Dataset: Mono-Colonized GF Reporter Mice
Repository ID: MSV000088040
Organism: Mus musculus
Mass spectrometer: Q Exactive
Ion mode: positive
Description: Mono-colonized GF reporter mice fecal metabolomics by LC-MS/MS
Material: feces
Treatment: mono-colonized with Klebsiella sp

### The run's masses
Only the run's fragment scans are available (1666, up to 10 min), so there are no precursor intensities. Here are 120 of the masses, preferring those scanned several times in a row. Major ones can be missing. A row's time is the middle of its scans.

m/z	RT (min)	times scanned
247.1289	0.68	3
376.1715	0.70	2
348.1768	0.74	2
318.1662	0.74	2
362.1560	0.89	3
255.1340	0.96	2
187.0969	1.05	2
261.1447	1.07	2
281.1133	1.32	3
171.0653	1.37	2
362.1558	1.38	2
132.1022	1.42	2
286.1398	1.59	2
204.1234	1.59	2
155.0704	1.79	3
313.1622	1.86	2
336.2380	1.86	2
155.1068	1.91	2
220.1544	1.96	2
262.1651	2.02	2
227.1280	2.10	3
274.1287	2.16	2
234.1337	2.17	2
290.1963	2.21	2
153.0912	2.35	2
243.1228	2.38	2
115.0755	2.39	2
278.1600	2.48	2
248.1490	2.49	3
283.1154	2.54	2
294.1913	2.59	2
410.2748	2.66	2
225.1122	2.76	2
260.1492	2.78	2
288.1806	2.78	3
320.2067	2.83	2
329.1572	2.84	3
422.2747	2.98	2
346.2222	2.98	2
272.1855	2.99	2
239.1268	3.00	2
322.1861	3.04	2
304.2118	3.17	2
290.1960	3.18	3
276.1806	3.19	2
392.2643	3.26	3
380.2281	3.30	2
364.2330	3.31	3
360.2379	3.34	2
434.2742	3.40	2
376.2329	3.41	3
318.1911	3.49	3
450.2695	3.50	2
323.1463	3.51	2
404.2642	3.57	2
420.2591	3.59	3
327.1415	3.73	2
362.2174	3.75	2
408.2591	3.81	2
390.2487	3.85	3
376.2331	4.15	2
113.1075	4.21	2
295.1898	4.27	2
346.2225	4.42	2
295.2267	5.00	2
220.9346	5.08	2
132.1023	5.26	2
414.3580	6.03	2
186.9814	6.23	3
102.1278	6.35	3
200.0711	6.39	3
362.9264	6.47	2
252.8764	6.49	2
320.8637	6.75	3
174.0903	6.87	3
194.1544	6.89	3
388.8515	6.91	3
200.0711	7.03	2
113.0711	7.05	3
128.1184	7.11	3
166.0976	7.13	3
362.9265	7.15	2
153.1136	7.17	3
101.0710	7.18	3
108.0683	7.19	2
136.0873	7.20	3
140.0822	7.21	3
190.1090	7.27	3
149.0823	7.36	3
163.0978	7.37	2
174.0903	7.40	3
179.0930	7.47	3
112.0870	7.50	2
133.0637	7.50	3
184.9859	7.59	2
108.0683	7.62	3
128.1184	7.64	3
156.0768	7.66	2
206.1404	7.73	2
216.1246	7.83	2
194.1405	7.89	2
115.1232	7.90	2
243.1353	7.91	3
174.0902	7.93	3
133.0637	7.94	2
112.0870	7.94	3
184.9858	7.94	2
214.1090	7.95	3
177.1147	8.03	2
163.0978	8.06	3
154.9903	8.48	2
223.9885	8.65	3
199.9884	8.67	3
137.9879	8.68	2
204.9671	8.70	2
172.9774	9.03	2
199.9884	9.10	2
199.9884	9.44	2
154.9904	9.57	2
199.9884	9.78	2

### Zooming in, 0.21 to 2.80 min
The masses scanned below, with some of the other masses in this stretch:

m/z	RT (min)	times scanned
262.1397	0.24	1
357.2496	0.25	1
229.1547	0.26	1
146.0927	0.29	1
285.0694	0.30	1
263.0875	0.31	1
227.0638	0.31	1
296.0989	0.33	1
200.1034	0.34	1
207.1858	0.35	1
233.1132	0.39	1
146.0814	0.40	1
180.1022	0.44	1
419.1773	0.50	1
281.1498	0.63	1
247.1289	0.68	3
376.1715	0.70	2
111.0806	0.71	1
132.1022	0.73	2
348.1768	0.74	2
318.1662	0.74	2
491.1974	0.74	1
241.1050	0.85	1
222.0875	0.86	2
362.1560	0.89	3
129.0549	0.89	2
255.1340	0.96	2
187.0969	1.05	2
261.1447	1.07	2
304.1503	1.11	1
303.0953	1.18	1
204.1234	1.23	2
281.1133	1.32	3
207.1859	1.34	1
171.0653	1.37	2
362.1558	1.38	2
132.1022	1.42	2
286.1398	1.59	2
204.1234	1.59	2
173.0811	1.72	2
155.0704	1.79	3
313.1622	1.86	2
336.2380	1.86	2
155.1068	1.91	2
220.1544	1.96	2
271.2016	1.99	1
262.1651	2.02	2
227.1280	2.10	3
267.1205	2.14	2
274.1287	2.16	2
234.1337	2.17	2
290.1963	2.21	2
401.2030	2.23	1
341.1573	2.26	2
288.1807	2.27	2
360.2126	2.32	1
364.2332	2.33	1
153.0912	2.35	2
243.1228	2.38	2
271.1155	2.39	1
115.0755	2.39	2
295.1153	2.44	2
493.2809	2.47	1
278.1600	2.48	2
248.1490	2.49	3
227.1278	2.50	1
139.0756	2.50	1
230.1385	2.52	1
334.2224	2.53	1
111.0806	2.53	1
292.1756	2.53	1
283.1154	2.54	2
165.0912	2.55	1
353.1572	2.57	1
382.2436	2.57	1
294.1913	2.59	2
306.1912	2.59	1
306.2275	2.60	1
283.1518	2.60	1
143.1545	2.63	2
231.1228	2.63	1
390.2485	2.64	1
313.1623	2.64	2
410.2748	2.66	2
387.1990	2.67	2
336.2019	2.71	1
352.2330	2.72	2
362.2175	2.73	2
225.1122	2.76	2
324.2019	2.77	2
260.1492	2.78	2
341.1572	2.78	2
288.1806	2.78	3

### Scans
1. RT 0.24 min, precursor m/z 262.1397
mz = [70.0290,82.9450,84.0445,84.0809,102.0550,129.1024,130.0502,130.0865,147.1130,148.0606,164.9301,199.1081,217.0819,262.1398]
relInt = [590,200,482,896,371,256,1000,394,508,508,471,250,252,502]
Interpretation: Peaks explained: 130.0502 C5H8NO3+, 84.0809 C5H10N+. C10H20N3O5+; most likely C10H19N3O5 as [M+H]+. No structure assigned. Confidence 0.99.

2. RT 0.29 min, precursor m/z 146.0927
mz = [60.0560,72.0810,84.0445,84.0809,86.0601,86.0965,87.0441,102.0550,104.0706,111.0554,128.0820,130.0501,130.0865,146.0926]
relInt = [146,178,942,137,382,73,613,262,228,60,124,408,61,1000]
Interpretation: Fragment formulas: 87.0441 C4H7O2+, 86.0601 C4H8NO+, 84.0445 C4H6NO+. C5H12N3O2+; most likely C5H11N3O2 as [M+H]+. No structure assigned. Confidence 0.96.
Chance of each structure for C5H11N3O2 [M+H]+: 4-guanidinobutanoic acid, NC(N)=NCCCC(=O)O, p=0.28; none of these, p=0.72

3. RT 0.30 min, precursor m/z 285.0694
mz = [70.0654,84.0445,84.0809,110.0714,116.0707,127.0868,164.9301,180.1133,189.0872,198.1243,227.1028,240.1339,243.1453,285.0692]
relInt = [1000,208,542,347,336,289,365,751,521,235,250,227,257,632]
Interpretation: Fragments: 189.0872 C7H13N2O4+, 116.0707 C5H10NO2+, 84.0809 C5H10N+, 70.0654 C4H8N+. Tentatively Asp-Glu, NC(CC(=O)O)C(=O)NC(CCC(=O)O)C(=O)O or a related isomer (C9H14N2O7, [M+Na]+). Confidence 0.54.

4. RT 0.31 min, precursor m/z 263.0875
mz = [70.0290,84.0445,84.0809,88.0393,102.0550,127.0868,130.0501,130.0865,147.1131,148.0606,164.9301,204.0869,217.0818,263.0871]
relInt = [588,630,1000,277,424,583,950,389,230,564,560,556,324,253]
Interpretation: Appears at about the same time as scan 3, and the two masses fit one molecule, C9H14N2O7, as [M+Na]+ there and [M+H]+ here. That would make the ion C9H15N2O7+.
Chance of each structure for C9H14N2O7 [M+H]+: beta-Asp-Glu, NC(CC(=O)NC(CCC(=O)O)C(=O)O)C(=O)O, p=0.19; Asp-Glu, NC(CC(=O)O)C(=O)NC(CCC(=O)O)C(=O)O, p=0.11; Glutamylaspartate, NC(CCC(=O)NC(CC(=O)O)C(=O)O)C(=O)O, p=0.04; none of these, p=0.66

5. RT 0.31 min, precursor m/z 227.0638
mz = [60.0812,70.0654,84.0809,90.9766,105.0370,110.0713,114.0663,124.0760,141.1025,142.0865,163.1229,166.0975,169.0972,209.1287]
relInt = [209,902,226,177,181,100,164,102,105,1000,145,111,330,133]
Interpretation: Ion formula C7H12N2NaO5+; adduct and structure open. Another ion of the same compound would help confirm this. Confidence 0.97.

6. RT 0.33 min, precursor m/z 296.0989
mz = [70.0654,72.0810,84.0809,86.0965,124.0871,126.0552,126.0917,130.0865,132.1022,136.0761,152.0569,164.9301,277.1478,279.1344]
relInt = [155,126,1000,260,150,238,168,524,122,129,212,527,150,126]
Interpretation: Low-mass fragments fit 130.0865 C6H12NO2+, 126.0917 C7H12NO+, 126.0552 C6H8NO2+, 86.0965 C5H12N+, 84.0809 C5H10N+.

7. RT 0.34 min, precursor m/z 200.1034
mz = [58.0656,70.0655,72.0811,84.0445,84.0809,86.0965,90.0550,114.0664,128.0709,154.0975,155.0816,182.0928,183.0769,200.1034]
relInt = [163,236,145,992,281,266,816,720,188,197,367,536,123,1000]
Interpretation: Assigned ions: 182.0928 C8H12N3O2+, 114.0664 C4H8N3O+, 90.0550 C3H8NO2+, 84.0445 C4H6NO+. Tentative composition C8H14N3O3+. Confidence 0.82. Class: Carboxylic acids and derivatives.

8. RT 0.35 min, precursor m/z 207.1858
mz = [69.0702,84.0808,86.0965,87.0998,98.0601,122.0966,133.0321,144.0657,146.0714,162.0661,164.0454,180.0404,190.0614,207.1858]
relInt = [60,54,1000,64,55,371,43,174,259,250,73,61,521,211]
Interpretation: Ion formula C13H23N2+; adduct and structure open. Confidence 0.99.

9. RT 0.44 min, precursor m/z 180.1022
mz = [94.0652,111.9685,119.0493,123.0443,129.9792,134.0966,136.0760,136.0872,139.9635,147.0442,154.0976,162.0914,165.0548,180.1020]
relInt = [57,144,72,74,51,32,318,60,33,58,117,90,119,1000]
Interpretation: Peaks explained: 162.0914 C10H12NO+, 136.0760 C8H10NO+, 134.0966 C9H12N+, 123.0443 C7H7O2+, 119.0493 C8H7O+, 94.0652 C6H8N+. Ion formula C10H14NO2+; adduct and structure open. Confidence 0.98.

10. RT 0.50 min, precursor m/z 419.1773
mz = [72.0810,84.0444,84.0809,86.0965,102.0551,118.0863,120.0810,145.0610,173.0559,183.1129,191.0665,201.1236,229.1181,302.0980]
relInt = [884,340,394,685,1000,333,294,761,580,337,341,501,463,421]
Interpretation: Peaks explained: 145.0610 C5H9N2O3+, 102.0551 C4H8NO2+, 72.0810 C4H10N+. C16H27N4O9+; most likely C16H26N4O9 as [M+H]+. No structure assigned. Confidence 0.97.

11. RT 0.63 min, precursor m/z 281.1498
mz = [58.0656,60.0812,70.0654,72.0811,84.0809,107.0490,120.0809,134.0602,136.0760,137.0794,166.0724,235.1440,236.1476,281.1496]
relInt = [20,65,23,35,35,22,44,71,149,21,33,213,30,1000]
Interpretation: Mass differences fit CH2O2 to 235.1440. Ion formula C14H21N2O4+; adduct and structure open. Confidence 0.97. Class: Carboxylic acids and derivatives. This scan alone may not settle the call.

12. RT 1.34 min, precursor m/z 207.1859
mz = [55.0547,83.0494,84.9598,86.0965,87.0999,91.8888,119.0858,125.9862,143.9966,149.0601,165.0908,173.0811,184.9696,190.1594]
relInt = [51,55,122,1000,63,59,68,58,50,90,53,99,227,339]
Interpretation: Peaks explained: 190.1594 C13H20N+, 119.0858 C9H11+, 86.0965 C5H12N+. C13H23N2+; most likely C13H22N2 as [M+H]+. No structure assigned. Confidence 0.94.
Chance of each structure for C13H22N2 [M+H]+: NCCCCCNCCc1ccccc1 (in silico), p=0.14; none of these, p=0.86

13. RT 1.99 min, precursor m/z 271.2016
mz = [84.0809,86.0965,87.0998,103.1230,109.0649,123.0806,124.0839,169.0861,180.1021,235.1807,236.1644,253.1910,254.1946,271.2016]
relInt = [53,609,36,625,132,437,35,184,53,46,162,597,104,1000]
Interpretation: C14H27N2O3+; most likely C14H26N2O3 as [M+H]+. No structure assigned. Confidence 0.97.
Chance of each structure for C14H26N2O3 [M+H]+: NCCCCCNC(=O)CC1(CC(=O)O)CCCC1, p=0.14; none of these, p=0.86

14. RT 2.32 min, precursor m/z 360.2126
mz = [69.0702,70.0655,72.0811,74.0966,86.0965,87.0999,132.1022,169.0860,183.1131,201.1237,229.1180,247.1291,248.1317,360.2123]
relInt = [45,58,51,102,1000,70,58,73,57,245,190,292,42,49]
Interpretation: Assigned ions: 247.1291 C10H19N2O5+, 201.1237 C9H17N2O3+, 86.0965 C5H12N+. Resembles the [M+H]+ spectrum of Leu-Glu (CC(C)CC(N)C(=O)NC(CCC(=O)O)C(=O)O, m/z 261.1445); the precursor differs by +C5H9NO. Likely C16H29N3O6, observed as [M+H]+. Reads as a valine-size residue added. The link is tentative.

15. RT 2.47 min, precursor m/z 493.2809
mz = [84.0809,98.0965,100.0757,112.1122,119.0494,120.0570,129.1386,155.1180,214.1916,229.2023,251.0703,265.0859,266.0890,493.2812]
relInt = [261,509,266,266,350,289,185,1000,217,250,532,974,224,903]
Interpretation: Assigned product ions: 265.0859 C17H13O3+, 251.0703 C16H11O3+, 155.1180 C8H15N2O+. Tentatively O=C1C2c3cc(ccc3OC2c2ccc(O)cc2)C2CC(O)=NCCCN1CCCCNCCCN2 or a related isomer (C28H36N4O4, [M+H]+). Confidence 0.51.
Chance of each structure for C28H36N4O4 [M+H]+: O=C1C2c3cc(ccc3OC2c2ccc(O)cc2)C2CC(O)=NCCCN1CCCCNCCCN2, p=0.35; O=C1CC2NCCCNCCCCN(CCCN1)C(=O)C=Cc1ccc(O)c(c1)Oc1ccc2cc1, p=0.12; O=C1CC2NCCCNCCCCN(CCCN1)C(=O)C1c3c(cccc32)OC1c1ccc(O)cc1, p=0.11; O=C1CC2NCCCCNCCCN(CCCN1)C(=O)C1c3cc2ccc3OC1c1ccc(O)cc1, p=0.06; none of these, p=0.36

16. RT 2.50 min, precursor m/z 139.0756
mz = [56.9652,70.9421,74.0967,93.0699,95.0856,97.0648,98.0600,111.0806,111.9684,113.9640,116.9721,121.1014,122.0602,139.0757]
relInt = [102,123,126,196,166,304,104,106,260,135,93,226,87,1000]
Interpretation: Mass differences fit CO to 111.0806, C2H2O to 97.0648, CO2 to 95.0856, CH2O2 to 93.0699. Low-mass fragments fit 111.0806 C7H11O+, 97.0648 C6H9O+, 95.0856 C7H11+, 93.0699 C7H9+, 74.0967 C4H12N+.

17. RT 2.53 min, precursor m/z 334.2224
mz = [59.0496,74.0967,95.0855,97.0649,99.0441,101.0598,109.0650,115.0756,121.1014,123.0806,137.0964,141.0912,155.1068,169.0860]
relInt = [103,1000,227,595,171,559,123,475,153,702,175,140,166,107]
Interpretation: Fragment formulas: 137.0964 C9H13O+, 115.0756 C6H11O2+, 101.0598 C5H9O2+, 99.0441 C5H7O2+, 97.0649 C6H9O+, 95.0855 C7H11+. Tentative composition C16H32NO6+. Confidence 0.80.

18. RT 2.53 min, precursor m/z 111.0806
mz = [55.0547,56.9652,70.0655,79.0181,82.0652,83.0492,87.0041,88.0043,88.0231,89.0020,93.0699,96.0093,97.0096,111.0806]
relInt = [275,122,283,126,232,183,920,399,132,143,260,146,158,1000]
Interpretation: Mass differences fit H2O to 93.0699, C2H4 to 83.0492. Low-mass fragments fit 93.0699 C7H9+, 83.0492 C5H7O+, 82.0652 C5H8N+, 70.0655 C4H8N+, 55.0547 C4H7+.

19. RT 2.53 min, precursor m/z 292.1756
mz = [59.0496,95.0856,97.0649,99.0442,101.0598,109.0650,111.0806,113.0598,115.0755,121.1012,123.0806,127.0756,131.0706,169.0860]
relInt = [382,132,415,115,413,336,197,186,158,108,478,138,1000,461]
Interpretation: C13H26NO6+; most likely C13H22O6 as [M+NH4]+. No structure assigned. Confidence 0.80.

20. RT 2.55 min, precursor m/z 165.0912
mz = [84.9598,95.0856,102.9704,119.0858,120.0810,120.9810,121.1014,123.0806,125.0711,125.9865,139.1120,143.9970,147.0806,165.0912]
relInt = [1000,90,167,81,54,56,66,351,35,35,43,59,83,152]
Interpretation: Fragments: 147.0806 C10H11O+, 121.1014 C9H13+, 119.0858 C9H11+, 95.0856 C7H11+. Ion formula C10H13O2+; adduct and structure open. Much of the strong signal is not assigned to this ion.

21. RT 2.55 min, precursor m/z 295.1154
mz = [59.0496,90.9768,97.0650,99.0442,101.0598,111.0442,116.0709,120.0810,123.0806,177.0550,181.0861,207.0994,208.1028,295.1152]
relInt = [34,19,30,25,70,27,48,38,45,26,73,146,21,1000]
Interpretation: Low-mass fragments fit 120.0810 C8H10N+, 116.0709 C5H10NO2+, 101.0598 C5H9O2+, 97.0650 C6H9O+, 59.0496 C3H7O+.

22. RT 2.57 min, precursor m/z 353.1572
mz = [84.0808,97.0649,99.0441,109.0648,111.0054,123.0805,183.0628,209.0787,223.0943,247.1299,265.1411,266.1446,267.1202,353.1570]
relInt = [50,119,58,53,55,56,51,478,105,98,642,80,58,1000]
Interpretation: Assigned product ions: 265.1411 C13H22NaO4+, 209.0787 C9H14NaO4+. Tentative composition C16H26NaO7+. Confidence 0.56.

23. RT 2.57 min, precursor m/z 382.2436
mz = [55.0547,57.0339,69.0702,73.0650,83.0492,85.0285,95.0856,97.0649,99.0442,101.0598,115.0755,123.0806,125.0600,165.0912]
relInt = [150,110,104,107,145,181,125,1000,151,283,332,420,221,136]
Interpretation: Fragments: 115.0755 C6H11O2+, 97.0649 C6H9O+. C17H36NO8+; most likely C17H32O8 as [M+NH4]+. No structure assigned. Confidence 0.80.

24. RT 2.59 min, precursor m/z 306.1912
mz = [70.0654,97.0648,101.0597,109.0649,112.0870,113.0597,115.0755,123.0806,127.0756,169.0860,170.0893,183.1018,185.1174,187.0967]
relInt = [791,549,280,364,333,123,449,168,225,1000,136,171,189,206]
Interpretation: Tentative composition C14H28NO6+. This scan alone may not settle the call. Confidence 0.80.

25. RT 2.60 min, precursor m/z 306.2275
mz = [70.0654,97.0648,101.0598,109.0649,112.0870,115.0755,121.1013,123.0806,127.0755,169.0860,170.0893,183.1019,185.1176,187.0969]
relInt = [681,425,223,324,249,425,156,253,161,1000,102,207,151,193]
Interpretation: Tentative composition C15H32NO5+. Another ion of the same compound would help confirm this. Confidence 0.58.

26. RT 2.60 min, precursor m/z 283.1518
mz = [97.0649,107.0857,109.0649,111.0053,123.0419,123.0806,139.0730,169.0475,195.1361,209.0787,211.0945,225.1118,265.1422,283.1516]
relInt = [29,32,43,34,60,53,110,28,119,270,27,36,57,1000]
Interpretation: Mass differences fit H2O to 265.1422. Assigned product ions: 209.0787 C9H14NaO4+, 195.1361 C10H20NaO2+, 139.0730 C6H12NaO2+. C13H24NaO5+; most likely C13H24O5 as [M+Na]+. No structure assigned. Confidence 0.80.

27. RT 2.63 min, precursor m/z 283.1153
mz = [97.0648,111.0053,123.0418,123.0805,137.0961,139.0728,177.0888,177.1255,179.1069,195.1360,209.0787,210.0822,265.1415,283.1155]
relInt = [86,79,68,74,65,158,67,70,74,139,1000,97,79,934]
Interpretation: Fragment formulas: 209.0787 C9H14NaO4+, 195.1360 C10H20NaO2+, 139.0728 C6H12NaO2+. C12H20NaO6+; most likely C12H20O6 as [M+Na]+. No structure assigned. Confidence 0.86.

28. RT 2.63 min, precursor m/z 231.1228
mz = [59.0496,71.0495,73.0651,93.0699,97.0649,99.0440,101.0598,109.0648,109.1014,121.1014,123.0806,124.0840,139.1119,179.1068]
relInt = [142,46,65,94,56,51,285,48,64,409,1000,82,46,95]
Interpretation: Fragment formulas: 121.1014 C9H13+, 101.0598 C5H9O2+, 59.0496 C3H7O+. Tentative composition C11H19O5+. Confidence 0.62.

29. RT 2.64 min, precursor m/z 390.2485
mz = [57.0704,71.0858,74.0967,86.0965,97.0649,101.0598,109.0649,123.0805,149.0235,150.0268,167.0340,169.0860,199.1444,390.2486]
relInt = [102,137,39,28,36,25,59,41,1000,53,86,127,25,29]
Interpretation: Tentative composition C19H36NO7+. This scan alone may not settle the call. Confidence 0.79.

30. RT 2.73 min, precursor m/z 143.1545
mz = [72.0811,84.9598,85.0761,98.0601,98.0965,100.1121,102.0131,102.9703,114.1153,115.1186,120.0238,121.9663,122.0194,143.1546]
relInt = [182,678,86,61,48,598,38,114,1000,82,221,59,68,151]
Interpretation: Assigned ions: 100.1121 C6H14N+, 85.0761 C4H9N2+, 72.0811 C4H10N+. C8H19N2+; most likely C8H18N2 as [M+H]+. No structure assigned. Confidence 0.74.

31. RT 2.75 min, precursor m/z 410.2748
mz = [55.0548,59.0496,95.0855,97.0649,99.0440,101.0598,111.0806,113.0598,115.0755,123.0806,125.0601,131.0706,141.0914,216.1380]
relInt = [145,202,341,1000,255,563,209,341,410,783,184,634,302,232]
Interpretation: Assigned ions: 131.0706 C6H11O3+, 115.0755 C6H11O2+, 113.0598 C6H9O2+, 101.0598 C5H9O2+, 97.0649 C6H9O+, 95.0855 C7H11+. Tentative composition C19H40NO8+. Confidence 0.82.

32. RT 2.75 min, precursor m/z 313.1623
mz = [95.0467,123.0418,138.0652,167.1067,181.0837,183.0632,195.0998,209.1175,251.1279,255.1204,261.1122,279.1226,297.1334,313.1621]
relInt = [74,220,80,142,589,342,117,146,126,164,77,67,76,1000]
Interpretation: C14H26NaO6+; most likely C14H26O6 as [M+Na]+. No structure assigned. This scan alone may not settle the call. Confidence 0.76.

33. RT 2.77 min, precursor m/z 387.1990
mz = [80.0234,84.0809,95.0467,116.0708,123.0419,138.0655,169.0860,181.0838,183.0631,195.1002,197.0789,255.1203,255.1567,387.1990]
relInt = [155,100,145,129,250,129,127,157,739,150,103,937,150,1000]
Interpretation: Mass differences fit C5H8O4 to 255.1567. Low-mass fragments fit 116.0708 C5H10NO2+, 84.0809 C5H10N+.

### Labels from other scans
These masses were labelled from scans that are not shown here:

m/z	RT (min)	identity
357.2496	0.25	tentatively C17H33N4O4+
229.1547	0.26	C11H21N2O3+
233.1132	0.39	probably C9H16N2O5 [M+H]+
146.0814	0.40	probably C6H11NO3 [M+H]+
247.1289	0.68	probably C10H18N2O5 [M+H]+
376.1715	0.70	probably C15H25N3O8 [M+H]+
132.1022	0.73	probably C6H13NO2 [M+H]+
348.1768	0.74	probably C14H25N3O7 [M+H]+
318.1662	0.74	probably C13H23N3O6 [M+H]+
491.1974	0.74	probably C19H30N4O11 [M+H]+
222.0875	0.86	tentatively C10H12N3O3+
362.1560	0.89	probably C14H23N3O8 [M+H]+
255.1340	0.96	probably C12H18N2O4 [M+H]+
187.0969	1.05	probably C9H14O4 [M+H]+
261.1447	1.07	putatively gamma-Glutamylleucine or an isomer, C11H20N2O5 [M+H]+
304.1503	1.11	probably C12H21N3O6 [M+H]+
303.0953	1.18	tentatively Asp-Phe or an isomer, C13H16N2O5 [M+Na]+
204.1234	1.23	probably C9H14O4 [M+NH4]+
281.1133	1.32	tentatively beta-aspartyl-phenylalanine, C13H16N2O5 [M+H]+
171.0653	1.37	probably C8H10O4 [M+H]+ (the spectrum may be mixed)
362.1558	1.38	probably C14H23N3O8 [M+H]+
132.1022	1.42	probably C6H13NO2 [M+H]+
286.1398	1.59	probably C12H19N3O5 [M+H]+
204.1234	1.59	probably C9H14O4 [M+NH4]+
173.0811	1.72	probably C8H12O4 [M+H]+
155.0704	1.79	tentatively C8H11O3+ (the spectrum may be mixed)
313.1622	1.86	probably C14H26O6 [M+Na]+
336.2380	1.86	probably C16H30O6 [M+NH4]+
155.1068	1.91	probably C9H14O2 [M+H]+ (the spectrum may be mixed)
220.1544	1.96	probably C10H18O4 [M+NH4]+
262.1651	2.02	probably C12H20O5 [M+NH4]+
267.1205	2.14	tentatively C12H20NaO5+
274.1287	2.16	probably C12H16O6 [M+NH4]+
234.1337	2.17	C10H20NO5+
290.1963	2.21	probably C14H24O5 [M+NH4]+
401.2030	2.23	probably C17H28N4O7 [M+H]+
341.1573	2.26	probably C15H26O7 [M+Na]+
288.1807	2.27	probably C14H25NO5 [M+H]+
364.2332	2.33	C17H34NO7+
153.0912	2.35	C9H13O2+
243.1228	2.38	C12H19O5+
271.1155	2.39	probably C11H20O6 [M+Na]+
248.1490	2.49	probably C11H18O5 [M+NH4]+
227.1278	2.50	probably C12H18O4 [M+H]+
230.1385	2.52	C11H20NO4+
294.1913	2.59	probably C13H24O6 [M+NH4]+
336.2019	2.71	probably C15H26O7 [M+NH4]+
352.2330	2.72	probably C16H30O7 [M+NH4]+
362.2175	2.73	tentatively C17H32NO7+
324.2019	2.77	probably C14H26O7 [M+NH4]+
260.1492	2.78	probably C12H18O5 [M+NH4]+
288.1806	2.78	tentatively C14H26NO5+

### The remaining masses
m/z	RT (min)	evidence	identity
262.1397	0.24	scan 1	probably C10H19N3O5 [M+H]+
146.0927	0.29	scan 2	probably C5H11N3O2 [M+H]+
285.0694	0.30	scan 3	tentatively Asp-Glu or an isomer, C9H14N2O7 [M+Na]+
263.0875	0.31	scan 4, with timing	probably [M+H]+ of the molecule that gives 285.0694 (tentatively Asp-Glu or an isomer)
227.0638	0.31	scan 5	probably C7H12N2NaO5+
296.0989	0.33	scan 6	not assigned
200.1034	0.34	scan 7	tentatively C8H14N3O3+
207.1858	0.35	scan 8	C13H23N2+
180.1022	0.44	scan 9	C10H14NO2+
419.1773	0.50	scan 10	probably C16H26N4O9 [M+H]+
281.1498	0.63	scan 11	probably C14H21N2O4+
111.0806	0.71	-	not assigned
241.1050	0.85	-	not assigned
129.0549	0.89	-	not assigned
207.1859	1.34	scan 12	probably C13H22N2 [M+H]+
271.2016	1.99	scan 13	probably C14H26N2O3 [M+H]+
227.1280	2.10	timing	probably [M+H-H2O]+ of the molecule that gives 262.1651 (C12H20O5)
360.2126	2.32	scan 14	probably C16H29N3O6 [M+H]+
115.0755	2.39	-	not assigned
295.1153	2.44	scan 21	not assigned
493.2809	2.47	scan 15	tentatively O=C1C2c3cc(ccc3OC2c2ccc(O)cc2)C2CC(O)=NCCCN1CCCCNCCCN2 or an isomer, C28H36N4O4 [M+H]+
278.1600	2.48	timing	probably [M+NH4]+ of the molecule that gives 283.1154 (C12H20O6)
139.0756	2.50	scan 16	not assigned
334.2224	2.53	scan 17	tentatively C16H32NO6+
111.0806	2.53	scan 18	not assigned
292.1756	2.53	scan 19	probably C13H22O6 [M+NH4]+
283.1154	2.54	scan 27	probably C12H20O6 [M+Na]+
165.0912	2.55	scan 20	probably C10H13O2+ (the spectrum may be mixed)
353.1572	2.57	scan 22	tentatively C16H26NaO7+
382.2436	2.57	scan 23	probably C17H32O8 [M+NH4]+
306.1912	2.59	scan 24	tentatively C14H28NO6+, in a PEG-type series, so probably a contaminant
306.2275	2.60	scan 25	tentatively C15H32NO5+
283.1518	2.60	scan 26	probably C13H24O5 [M+Na]+
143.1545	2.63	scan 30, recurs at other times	probably C8H18N2 [M+H]+ (perhaps background, or a peak's tail)
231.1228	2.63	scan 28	tentatively C11H19O5+
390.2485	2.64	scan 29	tentatively C19H36NO7+
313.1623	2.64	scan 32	probably C14H26O6 [M+Na]+
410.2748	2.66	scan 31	tentatively C19H40NO8+
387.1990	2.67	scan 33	not assigned
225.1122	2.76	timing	probably [M+H-H2O]+ of the molecule that gives 260.1492 (C12H18O5)
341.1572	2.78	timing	probably [M+Na]+ of the molecule that gives 336.2019 (C15H26O7)

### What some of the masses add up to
- At 0.30 min, 2 masses probably come from one molecule, tentatively Asp-Glu or an isomer (C9H14N2O7): 285.0694 [M+Na]+ and 263.0875 [M+H]+.
- At 2.02 min, 2 masses probably come from one molecule, C12H20O5: 262.1651 [M+NH4]+ and 227.1280 [M+H-H2O]+.
- At 2.54 min, 2 masses probably come from one molecule, C12H20O6: 283.1154 [M+Na]+ and 278.1600 [M+NH4]+.
- At 2.71 min, 2 masses probably come from one molecule, C15H26O7: 336.2019 [M+NH4]+ and 341.1572 [M+Na]+.
- At 2.78 min, 2 masses probably come from one molecule, C12H18O5: 260.1492 [M+NH4]+ and 225.1122 [M+H-H2O]+.